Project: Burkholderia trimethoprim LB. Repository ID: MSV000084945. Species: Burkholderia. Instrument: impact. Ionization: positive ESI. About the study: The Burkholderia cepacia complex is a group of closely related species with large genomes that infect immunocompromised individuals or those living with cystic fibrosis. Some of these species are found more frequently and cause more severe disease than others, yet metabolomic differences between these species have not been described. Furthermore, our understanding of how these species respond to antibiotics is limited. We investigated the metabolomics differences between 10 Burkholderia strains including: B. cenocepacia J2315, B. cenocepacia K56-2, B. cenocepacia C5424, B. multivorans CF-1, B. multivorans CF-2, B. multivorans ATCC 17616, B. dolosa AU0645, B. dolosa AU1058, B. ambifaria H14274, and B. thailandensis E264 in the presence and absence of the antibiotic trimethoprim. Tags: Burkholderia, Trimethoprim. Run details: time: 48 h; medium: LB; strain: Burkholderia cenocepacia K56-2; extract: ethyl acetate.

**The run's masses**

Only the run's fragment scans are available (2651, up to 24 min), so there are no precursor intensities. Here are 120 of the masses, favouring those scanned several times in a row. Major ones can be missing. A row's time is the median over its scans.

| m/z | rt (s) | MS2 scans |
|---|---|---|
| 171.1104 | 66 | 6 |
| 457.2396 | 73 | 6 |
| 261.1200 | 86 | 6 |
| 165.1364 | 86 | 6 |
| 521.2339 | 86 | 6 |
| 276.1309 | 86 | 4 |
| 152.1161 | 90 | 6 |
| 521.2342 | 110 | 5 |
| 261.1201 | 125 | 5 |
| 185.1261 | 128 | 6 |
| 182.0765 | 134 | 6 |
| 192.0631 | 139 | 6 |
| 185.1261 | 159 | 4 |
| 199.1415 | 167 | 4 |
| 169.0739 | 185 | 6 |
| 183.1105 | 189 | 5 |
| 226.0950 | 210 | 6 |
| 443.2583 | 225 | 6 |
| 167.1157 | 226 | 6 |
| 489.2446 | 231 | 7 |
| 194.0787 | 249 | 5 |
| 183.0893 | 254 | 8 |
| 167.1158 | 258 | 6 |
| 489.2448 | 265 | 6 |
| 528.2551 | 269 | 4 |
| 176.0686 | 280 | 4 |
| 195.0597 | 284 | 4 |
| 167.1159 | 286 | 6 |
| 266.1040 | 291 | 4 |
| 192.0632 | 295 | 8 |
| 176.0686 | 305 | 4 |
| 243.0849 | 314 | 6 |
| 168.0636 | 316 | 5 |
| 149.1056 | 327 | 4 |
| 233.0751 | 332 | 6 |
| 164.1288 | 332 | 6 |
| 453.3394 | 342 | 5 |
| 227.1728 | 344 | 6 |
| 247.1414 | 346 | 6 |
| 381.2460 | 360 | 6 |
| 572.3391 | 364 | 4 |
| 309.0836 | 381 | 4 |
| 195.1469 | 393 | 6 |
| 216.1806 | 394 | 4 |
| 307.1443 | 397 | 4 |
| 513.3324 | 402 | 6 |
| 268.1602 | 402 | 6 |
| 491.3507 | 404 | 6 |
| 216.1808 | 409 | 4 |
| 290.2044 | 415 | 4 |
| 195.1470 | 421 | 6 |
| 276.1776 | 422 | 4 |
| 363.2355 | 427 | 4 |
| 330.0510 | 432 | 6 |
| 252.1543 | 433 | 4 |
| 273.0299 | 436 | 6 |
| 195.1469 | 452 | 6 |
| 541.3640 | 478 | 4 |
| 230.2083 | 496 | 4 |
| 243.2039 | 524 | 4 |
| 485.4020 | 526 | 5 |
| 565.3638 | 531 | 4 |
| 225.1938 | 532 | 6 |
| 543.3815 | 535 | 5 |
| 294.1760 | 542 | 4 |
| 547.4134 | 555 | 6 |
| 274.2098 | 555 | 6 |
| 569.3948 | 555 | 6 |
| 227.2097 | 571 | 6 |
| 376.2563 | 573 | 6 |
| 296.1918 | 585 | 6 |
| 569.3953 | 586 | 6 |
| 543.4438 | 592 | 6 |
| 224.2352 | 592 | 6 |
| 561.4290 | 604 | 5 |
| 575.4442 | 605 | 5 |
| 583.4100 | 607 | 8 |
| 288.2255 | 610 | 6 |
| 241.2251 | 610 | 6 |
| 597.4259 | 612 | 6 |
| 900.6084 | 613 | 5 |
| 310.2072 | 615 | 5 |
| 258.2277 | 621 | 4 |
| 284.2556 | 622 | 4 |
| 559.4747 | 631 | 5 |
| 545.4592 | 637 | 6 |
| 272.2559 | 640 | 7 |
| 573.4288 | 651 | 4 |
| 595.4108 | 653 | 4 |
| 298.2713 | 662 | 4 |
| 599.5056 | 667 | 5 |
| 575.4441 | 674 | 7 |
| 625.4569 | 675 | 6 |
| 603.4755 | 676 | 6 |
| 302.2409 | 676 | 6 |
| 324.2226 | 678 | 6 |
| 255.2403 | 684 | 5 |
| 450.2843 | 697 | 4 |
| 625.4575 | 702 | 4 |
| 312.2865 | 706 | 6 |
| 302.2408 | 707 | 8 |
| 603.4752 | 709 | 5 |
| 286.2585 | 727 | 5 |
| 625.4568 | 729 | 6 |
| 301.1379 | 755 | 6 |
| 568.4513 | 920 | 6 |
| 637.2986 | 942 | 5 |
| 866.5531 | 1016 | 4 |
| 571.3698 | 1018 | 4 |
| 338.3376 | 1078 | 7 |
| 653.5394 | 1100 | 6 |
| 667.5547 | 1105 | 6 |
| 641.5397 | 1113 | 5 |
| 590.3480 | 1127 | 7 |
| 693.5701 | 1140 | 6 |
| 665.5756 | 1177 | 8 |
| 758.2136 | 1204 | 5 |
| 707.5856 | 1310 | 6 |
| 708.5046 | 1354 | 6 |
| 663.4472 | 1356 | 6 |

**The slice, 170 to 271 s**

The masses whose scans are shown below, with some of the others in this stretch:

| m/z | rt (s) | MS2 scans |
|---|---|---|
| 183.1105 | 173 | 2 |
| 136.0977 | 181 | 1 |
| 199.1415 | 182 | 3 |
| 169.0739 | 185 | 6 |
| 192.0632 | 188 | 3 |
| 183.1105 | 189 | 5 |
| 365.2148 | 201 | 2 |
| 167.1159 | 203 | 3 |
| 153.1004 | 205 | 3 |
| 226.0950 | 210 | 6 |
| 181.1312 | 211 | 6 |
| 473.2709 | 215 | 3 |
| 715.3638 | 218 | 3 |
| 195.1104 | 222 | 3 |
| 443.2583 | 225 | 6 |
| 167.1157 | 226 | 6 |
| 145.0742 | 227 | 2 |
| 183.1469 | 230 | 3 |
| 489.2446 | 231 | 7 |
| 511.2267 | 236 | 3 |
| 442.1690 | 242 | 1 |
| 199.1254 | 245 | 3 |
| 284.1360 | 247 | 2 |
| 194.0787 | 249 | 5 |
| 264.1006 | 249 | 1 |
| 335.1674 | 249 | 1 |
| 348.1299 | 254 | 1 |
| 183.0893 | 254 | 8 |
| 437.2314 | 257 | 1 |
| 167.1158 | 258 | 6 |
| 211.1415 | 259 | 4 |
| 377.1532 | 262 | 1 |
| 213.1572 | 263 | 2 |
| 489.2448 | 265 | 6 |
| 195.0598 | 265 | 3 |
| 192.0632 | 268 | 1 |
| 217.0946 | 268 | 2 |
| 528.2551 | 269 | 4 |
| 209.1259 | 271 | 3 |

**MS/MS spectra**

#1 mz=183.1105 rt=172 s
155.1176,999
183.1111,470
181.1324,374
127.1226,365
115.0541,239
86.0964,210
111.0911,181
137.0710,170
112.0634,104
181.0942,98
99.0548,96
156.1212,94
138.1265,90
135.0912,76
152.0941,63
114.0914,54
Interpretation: Ion C9H15N2O2+, likely [M+H]+ of C9H14N2O2; structure open. Estimated probability 0.82.
Peak formulas, by exact mass:
- 183.1111 = C9H15N2O2+ precursor
- 155.1176 = C8H15N2O+ (loss of CO)
- 137.0710 = C7H9N2O+ (loss of C2H6O)
- 135.0912 = C8H11N2+ (loss of CH4O2)
- 127.1226 = C7H15N2+ (loss of C2O2)
- 114.0914 = C6H12NO+ (loss of C3H3NO)
- 111.0911 = C6H11N2+ (loss of C3H4O2)
- 99.0548 = C4H7N2O+ (loss of C5H8O)
- 86.0964 = C5H12N+ (loss of C4H3NO2)

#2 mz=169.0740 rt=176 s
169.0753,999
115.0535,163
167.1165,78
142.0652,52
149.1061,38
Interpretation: [M+H]+ of C11H8N2; best candidate, uncertain: Norharman, c1ccc2c(c1)[nH]c1cnccc12. Estimated probability 0.55. Class: Indoles and derivatives.
Candidates for C11H8N2 [M+H]+, with the chance of each:
- Norharman, c1ccc2c(c1)[nH]c1cnccc12 (0.55)
- 5-Carboline, c1ccc2c(c1)[nH]c1ccncc12 (0.04)
- not listed (0.41)
Peak formulas, by exact mass:
- 169.0753 = C11H9N2+ precursor
- 142.0652 = C10H8N+ (loss of HCN)
- 115.0535 = C9H7+ (loss of C2H2N2)

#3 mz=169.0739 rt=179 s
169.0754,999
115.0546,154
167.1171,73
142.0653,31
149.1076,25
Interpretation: [M+H]+ of C11H8N2; best candidate, uncertain: Norharman, c1ccc2c(c1)[nH]c1cnccc12. Estimated probability 0.55. Class: Indoles and derivatives.
Candidates for C11H8N2 [M+H]+, with the chance of each:
- Norharman, c1ccc2c(c1)[nH]c1cnccc12 (0.55)
- 5-Carboline, c1ccc2c(c1)[nH]c1ccncc12 (0.04)
- not listed (0.41)
Peak formulas, by exact mass:
- 169.0754 = C11H9N2+ precursor
- 142.0653 = C10H8N+ (loss of HCN)
- 115.0546 = C9H7+ (loss of C2H2N2)

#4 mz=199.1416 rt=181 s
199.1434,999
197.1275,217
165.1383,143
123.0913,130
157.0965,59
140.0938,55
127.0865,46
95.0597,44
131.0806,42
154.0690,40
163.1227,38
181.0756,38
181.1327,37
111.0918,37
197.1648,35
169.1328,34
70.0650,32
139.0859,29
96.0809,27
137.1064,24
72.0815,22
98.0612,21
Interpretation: Ion C10H19N2O2+, likely [M+H]+ of C10H18N2O2; structure open. Estimated probability 0.78.
Peak formulas, by exact mass:
- 199.1434 = C10H19N2O2+ precursor
- 181.1327 = C10H17N2O+ (loss of H2O)
- 169.1328 = C9H17N2O+ (loss of CH2O)
- 163.1227 = C10H15N2+ (loss of 2 H2O)
- 157.0965 = C7H13N2O2+ (loss of C3H6)
- 139.0859 = C7H11N2O+ (loss of C3H8O)
- 137.1064 = C8H13N2+ (loss of C2H6O2)
- 131.0806 = C5H11N2O2+ (loss of C5H8)
- 127.0865 = C6H11N2O+ (loss of C4H8O)
- 123.0913 = C7H11N2+ (loss of C3H8O2)
- 111.0918 = C6H11N2+ (loss of C4H8O2)
- 98.0612 = C5H8NO+
- 96.0809 = C6H10N+
- 95.0597 = C5H7N2+
- 72.0815 = C4H10N+
- 70.0650 = C4H8N+

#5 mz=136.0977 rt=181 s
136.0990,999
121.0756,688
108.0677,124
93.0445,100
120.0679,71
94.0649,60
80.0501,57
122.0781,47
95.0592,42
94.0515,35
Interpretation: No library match. No formula scored well. Fragments with one fitting formula: 94.0649 C6H8N+.

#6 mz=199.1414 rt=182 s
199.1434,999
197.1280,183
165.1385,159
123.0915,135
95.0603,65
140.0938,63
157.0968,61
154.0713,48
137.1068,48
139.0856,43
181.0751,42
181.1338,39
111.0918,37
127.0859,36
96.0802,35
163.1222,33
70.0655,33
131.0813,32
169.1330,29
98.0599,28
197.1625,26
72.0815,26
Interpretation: Ion C10H19N2O2+, likely [M+H]+ of C10H18N2O2; structure open. Estimated probability 0.78.
Peak formulas, by exact mass:
- 199.1434 = C10H19N2O2+ precursor
- 181.1338 = C10H17N2O+ (loss of H2O)
- 169.1330 = C9H17N2O+ (loss of CH2O)
- 163.1222 = C10H15N2+ (loss of 2 H2O)
- 157.0968 = C7H13N2O2+ (loss of C3H6)
- 139.0856 = C7H11N2O+ (loss of C3H8O)
- 137.1068 = C8H13N2+ (loss of C2H6O2)
- 131.0813 = C5H11N2O2+ (loss of C5H8)
- 127.0859 = C6H11N2O+ (loss of C4H8O)
- 123.0915 = C7H11N2+ (loss of C3H8O2)
- 111.0918 = C6H11N2+ (loss of C4H8O2)
- 98.0599 = C5H8NO+
- 96.0802 = C6H10N+
- 95.0603 = C5H7N2+
- 72.0815 = C4H10N+
- 70.0655 = C4H8N+

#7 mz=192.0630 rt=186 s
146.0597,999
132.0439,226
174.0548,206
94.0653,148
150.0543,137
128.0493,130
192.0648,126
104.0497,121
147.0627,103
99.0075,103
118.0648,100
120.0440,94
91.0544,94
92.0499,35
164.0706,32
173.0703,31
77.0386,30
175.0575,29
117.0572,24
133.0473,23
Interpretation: Ion C10H10NO3+, likely [M+H]+ of C10H9NO3; structure open. Estimated probability 0.85.
Peak formulas, by exact mass:
- 192.0648 = C10H10NO3+ precursor
- 174.0548 = C10H8NO2+ (loss of H2O)
- 150.0543 = C8H8NO2+ (loss of C2H2O)
- 146.0597 = C9H8NO+ (loss of CH2O2)
- 132.0439 = C8H6NO+ (loss of C2H4O2)
- 128.0493 = C9H6N+ (loss of CH2O2 + H2O)
- 120.0440 = C7H6NO+ (loss of C3H4O2)
- 118.0648 = C8H8N+ (loss of C2H2O3)
- 104.0497 = C7H6N+ (loss of C3H4O3)
- 99.0075 = C4H3O3+ (loss of C6H7N)
- 94.0653 = C6H8N+ (loss of C4H2O3)
- 91.0544 = C7H7+

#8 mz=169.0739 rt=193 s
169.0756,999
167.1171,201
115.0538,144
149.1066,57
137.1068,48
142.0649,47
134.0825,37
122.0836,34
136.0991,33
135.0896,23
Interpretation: The ion is C11H9N2+.

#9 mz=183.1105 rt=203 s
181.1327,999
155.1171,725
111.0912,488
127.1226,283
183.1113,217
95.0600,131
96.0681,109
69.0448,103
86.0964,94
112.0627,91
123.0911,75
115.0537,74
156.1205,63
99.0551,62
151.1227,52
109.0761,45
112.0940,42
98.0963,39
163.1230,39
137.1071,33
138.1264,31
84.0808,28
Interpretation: Ion C9H15N2O2+, likely [M+H]+ of C9H14N2O2; structure open. Estimated probability 0.82.
Peak formulas, by exact mass:
- 183.1113 = C9H15N2O2+ precursor
- 155.1171 = C8H15N2O+ (loss of CO)
- 127.1226 = C7H15N2+ (loss of C2O2)
- 123.0911 = C7H11N2+ (loss of C2H4O2)
- 111.0912 = C6H11N2+ (loss of C3H4O2)
- 109.0761 = C6H9N2+ (loss of C3H6O2)
- 99.0551 = C4H7N2O+ (loss of C5H8O)
- 95.0600 = C5H7N2+ (loss of C4H8O2)
- 86.0964 = C5H12N+ (loss of C4H3NO2)
- 69.0448 = C3H5N2+

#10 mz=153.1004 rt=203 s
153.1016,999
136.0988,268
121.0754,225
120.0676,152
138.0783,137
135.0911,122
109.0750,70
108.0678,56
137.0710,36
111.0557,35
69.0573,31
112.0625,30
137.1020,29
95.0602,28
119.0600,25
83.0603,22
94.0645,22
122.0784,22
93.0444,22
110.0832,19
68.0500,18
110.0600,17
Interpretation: Ion C8H13N2O+, likely [M+H]+ of C8H12N2O; structure open. Estimated probability 0.81.
Peak formulas, by exact mass:
- 153.1016 = C8H13N2O+ precursor
- 137.0710 = C7H9N2O+ (loss of CH4)
- 135.0911 = C8H11N2+ (loss of H2O)
- 121.0754 = C7H9N2+ (loss of CH4O)
- 119.0600 = C7H7N2+
- 111.0557 = C5H7N2O+ (loss of C3H6)
- 110.0600 = C6H8NO+ (loss of C2H5N)
- 109.0750 = C6H9N2+ (loss of C2H4O)
- 95.0602 = C5H7N2+ (loss of C3H6O)
- 94.0645 = C6H8N+ (loss of C2H5NO)
- 93.0444 = C5H5N2+ (loss of C3H8O)
- 83.0603 = C4H7N2+ (loss of C4H6O)
- 68.0500 = C4H6N+ (loss of C4H7NO)

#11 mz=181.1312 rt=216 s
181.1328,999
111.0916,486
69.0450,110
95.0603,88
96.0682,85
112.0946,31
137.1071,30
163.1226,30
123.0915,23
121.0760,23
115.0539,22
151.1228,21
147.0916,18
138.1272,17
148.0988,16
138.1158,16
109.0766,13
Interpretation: Ion C10H17N2O+, likely [M+H]+ of C10H16N2O; structure open. Estimated probability 0.90.
Candidates for C10H16N2O [M+H]+, with the chance of each:
- 2-(2-propan-2-ylimidazol-1-yl)cyclobutan-1-ol, CC(C)c1nccn1C1CCC1O (0.12)
- not listed (0.88)
Peak formulas, by exact mass:
- 181.1328 = C10H17N2O+ precursor
- 163.1226 = C10H15N2+ (loss of H2O)
- 151.1228 = C9H15N2+ (loss of CH2O)
- 137.1071 = C8H13N2+ (loss of C2H4O)
- 123.0915 = C7H11N2+ (loss of C3H6O)
- 121.0760 = C7H9N2+ (loss of C3H8O)
- 111.0916 = C6H11N2+ (loss of C4H6O)
- 95.0603 = C5H7N2+ (loss of C5H10O)
- 69.0450 = C3H5N2+

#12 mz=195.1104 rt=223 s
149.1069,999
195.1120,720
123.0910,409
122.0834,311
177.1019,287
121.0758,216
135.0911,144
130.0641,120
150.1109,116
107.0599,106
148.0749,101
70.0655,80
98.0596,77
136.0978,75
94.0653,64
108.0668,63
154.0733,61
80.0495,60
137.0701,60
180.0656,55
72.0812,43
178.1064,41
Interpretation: Ion C10H15N2O2+, likely [M+H]+ of C10H14N2O2; structure open. Estimated probability 0.89.
Peak formulas, by exact mass:
- 195.1120 = C10H15N2O2+ precursor
- 177.1019 = C10H13N2O+ (loss of H2O)
- 149.1069 = C9H13N2+ (loss of CH2O2)
- 148.0749 = C9H10NO+ (loss of CH5NO)
- 137.0701 = C7H9N2O+ (loss of C3H6O)
- 135.0911 = C8H11N2+ (loss of C2H4O2)
- 130.0641 = C9H8N+
- 123.0910 = C7H11N2+ (loss of C3H4O2)
- 121.0758 = C7H9N2+ (loss of C3H6O2)
- 107.0599 = C6H7N2+ (loss of C4H8O2)
- 98.0596 = C5H8NO+ (loss of C5H7NO)
- 94.0653 = C6H8N+
- 80.0495 = C5H6N+
- 72.0812 = C4H10N+
- 70.0655 = C4H8N+

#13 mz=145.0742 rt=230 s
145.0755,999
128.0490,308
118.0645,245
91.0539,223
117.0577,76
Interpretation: Ion C9H9N2+, likely [M+H]+ of C9H8N2; structure open. Estimated probability 0.96.
Candidates for C9H8N2 [M+H]+, with the chance of each:
- 3-Aminoquinoline, Nc1cnc2ccccc2c1 (0.15)
- 5-aminoisoquinoline, Nc1cccc2cnccc12 (0.09)
- not listed (0.76)
Peak formulas, by exact mass:
- 145.0755 = C9H9N2+ precursor
- 128.0490 = C9H6N+ (loss of NH3)
- 118.0645 = C8H8N+ (loss of HCN)
- 91.0539 = C7H7+ (loss of C2H2N2)

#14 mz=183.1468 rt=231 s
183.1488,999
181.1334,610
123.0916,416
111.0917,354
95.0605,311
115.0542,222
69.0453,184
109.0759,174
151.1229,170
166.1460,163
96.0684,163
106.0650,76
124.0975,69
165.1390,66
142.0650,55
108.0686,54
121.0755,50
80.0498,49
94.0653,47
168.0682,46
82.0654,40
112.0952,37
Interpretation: Ion C10H19N2O+, likely [M+H]+ of C10H18N2O; structure open. Estimated probability 0.83.
Peak formulas, by exact mass:
- 183.1488 = C10H19N2O+ precursor
- 165.1390 = C10H17N2+ (loss of H2O)
- 151.1229 = C9H15N2+ (loss of CH4O)
- 123.0916 = C7H11N2+ (loss of C3H8O)
- 121.0755 = C7H9N2+
- 111.0917 = C6H11N2+ (loss of C4H8O)
- 109.0759 = C6H9N2+ (loss of C4H10O)
- 106.0650 = C7H8N+
- 95.0605 = C5H7N2+ (loss of C5H12O)
- 94.0653 = C6H8N+ (loss of C4H11NO)
- 82.0654 = C5H8N+
- 80.0498 = C5H6N+
- 69.0453 = C3H5N2+

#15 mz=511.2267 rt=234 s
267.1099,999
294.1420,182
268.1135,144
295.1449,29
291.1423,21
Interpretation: Tentative composition C28H32N4NaO4+. This scan alone may not settle the call. Estimated probability 0.90.

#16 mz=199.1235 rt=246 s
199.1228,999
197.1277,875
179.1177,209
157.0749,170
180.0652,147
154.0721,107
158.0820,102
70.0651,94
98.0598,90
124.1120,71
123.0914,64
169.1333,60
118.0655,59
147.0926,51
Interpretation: Ion C13H15N2+, likely [M+H]+ of C13H14N2; structure open. Some main peaks are unassigned, so the spectrum may be mixed.

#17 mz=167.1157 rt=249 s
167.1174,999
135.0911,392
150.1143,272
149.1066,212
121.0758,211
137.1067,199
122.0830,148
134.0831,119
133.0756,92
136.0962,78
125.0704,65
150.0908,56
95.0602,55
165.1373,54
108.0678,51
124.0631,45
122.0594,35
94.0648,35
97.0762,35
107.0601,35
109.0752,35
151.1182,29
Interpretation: Ion C9H15N2O+, likely [M+H]+ of C9H14N2O; structure open. Estimated probability 0.86.
Peak formulas, by exact mass:
- 167.1174 = C9H15N2O+ precursor
- 150.0908 = C9H12NO+ (loss of NH3)
- 149.1066 = C9H13N2+ (loss of H2O)
- 137.1067 = C8H13N2+ (loss of CH2O)
- 135.0911 = C8H11N2+ (loss of CH4O)
- 133.0756 = C8H9N2+
- 125.0704 = C6H9N2O+ (loss of C3H6)
- 122.0594 = C7H8NO+ (loss of C2H7N)
- 121.0758 = C7H9N2+ (loss of C2H6O)
- 109.0752 = C6H9N2+ (loss of C3H6O)
- 107.0601 = C6H7N2+ (loss of C3H8O)
- 97.0762 = C5H9N2+ (loss of C4H6O)
- 95.0602 = C5H7N2+ (loss of C4H8O)
- 94.0648 = C6H8N+ (loss of C3H7NO)

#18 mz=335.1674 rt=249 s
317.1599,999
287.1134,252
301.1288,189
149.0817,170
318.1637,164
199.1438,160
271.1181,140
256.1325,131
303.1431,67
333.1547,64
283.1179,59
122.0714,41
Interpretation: Ion C16H23N4O4+, likely [M+H]+ of C16H22N4O4; structure open. Estimated probability 0.81.
Peak formulas, by exact mass:
- 317.1599 = C16H21N4O3+ (loss of H2O)
- 303.1431 = C15H19N4O3+ (loss of CH4O)
- 301.1288 = C15H17N4O3+
- 287.1134 = C14H15N4O3+
- 283.1179 = C15H15N4O2+
- 271.1181 = C14H15N4O2+
- 199.1438 = C10H19N2O2+
- 122.0714 = C6H8N3+

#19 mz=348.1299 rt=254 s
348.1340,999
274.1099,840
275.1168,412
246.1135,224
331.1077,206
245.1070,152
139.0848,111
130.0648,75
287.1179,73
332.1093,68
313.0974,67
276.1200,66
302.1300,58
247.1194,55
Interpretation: Tentative composition C20H18N3O3+. Estimated probability 0.63.
Peak formulas, by exact mass:
- 348.1340 = C20H18N3O3+ precursor
- 331.1077 = C20H15N2O3+ (loss of NH3)
- 313.0974 = C20H13N2O2+ (loss of H2O + NH3)
- 302.1300 = C19H16N3O+ (loss of CH2O2)
- 287.1179 = C19H15N2O+ (loss of CH3NO2)
- 275.1168 = C18H15N2O+ (loss of C2H3NO2)
- 245.1070 = C17H13N2+
- 130.0648 = C9H8N+

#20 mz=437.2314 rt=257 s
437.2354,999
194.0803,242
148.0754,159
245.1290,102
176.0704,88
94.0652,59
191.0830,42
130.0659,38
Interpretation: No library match. No formula scored well. Fragments with one fitting formula: 130.0659 C9H8N+, 94.0652 C6H8N+. Often a marker: 130.0659 (indole methylene); isomers are possible.

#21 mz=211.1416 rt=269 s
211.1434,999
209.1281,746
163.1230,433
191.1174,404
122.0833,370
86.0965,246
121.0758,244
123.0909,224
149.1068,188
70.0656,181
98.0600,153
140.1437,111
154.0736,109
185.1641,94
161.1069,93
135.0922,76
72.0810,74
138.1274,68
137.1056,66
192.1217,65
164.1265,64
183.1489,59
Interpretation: The ion is C11H19N2O2+. Estimated probability 1.00. Class: Carboxylic acids and derivatives.
Peak formulas, by exact mass:
- 211.1434 = C11H19N2O2+ precursor
- 183.1489 = C10H19N2O+ (loss of CO)
- 163.1230 = C10H15N2+ (loss of CH4O2)
- 161.1069 = C10H13N2+
- 149.1068 = C9H13N2+ (loss of C2H6O2)
- 140.1437 = C9H18N+ (loss of C2HNO2)
- 138.1274 = C9H16N+ (loss of C2H3NO2)
- 135.0922 = C8H11N2+ (loss of C3H8O2)
- 123.0909 = C7H11N2+ (loss of C4H8O2)
- 121.0758 = C7H9N2+ (loss of C4H10O2)
- 98.0600 = C5H8NO+
- 86.0965 = C5H12N+
- 72.0810 = C4H10N+
- 70.0656 = C4H8N+

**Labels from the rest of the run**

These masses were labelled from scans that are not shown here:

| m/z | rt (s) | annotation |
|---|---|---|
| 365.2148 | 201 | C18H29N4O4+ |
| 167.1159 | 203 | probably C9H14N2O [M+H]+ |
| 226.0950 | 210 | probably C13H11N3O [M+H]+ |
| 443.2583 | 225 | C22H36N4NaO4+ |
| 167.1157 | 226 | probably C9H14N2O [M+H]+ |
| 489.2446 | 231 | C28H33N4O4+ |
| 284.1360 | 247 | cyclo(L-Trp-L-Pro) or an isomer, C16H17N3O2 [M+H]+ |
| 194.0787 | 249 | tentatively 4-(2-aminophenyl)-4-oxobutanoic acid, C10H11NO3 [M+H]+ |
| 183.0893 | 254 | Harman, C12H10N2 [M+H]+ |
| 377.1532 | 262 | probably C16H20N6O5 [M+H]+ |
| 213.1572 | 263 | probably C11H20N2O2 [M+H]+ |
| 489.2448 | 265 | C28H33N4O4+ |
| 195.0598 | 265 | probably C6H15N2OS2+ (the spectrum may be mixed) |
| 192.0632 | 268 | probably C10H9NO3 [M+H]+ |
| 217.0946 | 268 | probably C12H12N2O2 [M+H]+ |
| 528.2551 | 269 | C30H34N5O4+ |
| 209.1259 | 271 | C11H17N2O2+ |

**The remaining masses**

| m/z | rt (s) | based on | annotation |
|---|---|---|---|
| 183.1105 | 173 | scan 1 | probably C9H14N2O2 [M+H]+ |
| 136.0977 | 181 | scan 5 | unknown |
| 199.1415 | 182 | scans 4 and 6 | probably C10H18N2O2 [M+H]+ |
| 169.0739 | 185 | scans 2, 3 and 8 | tentatively Norharman, C11H8N2 [M+H]+ |
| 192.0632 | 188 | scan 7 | probably C10H9NO3 [M+H]+ |
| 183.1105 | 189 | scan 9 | probably C9H14N2O2 [M+H]+ |
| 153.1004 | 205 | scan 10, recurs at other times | probably C8H12N2O [M+H]+ (perhaps background, or a peak's tail) |
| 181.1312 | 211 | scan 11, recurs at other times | probably C10H16N2O [M+H]+ (perhaps background, or a peak's tail) |
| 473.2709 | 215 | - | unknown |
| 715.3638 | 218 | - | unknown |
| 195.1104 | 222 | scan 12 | probably C10H14N2O2 [M+H]+ |
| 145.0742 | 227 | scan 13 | probably C9H8N2 [M+H]+ |
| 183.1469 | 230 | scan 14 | probably C10H18N2O [M+H]+ |
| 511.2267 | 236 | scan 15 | tentatively C28H32N4NaO4+ |
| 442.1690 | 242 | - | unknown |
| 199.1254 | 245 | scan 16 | probably C13H14N2 [M+H]+ (the spectrum may be mixed) |
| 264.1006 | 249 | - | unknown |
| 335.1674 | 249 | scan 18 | probably C16H22N4O4 [M+H]+ |
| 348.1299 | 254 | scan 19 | tentatively C20H18N3O3+ |
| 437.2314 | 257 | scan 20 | unknown |
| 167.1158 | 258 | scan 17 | probably C9H14N2O [M+H]+ |
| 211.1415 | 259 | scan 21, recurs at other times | C11H19N2O2+ (perhaps background, or a peak's tail) |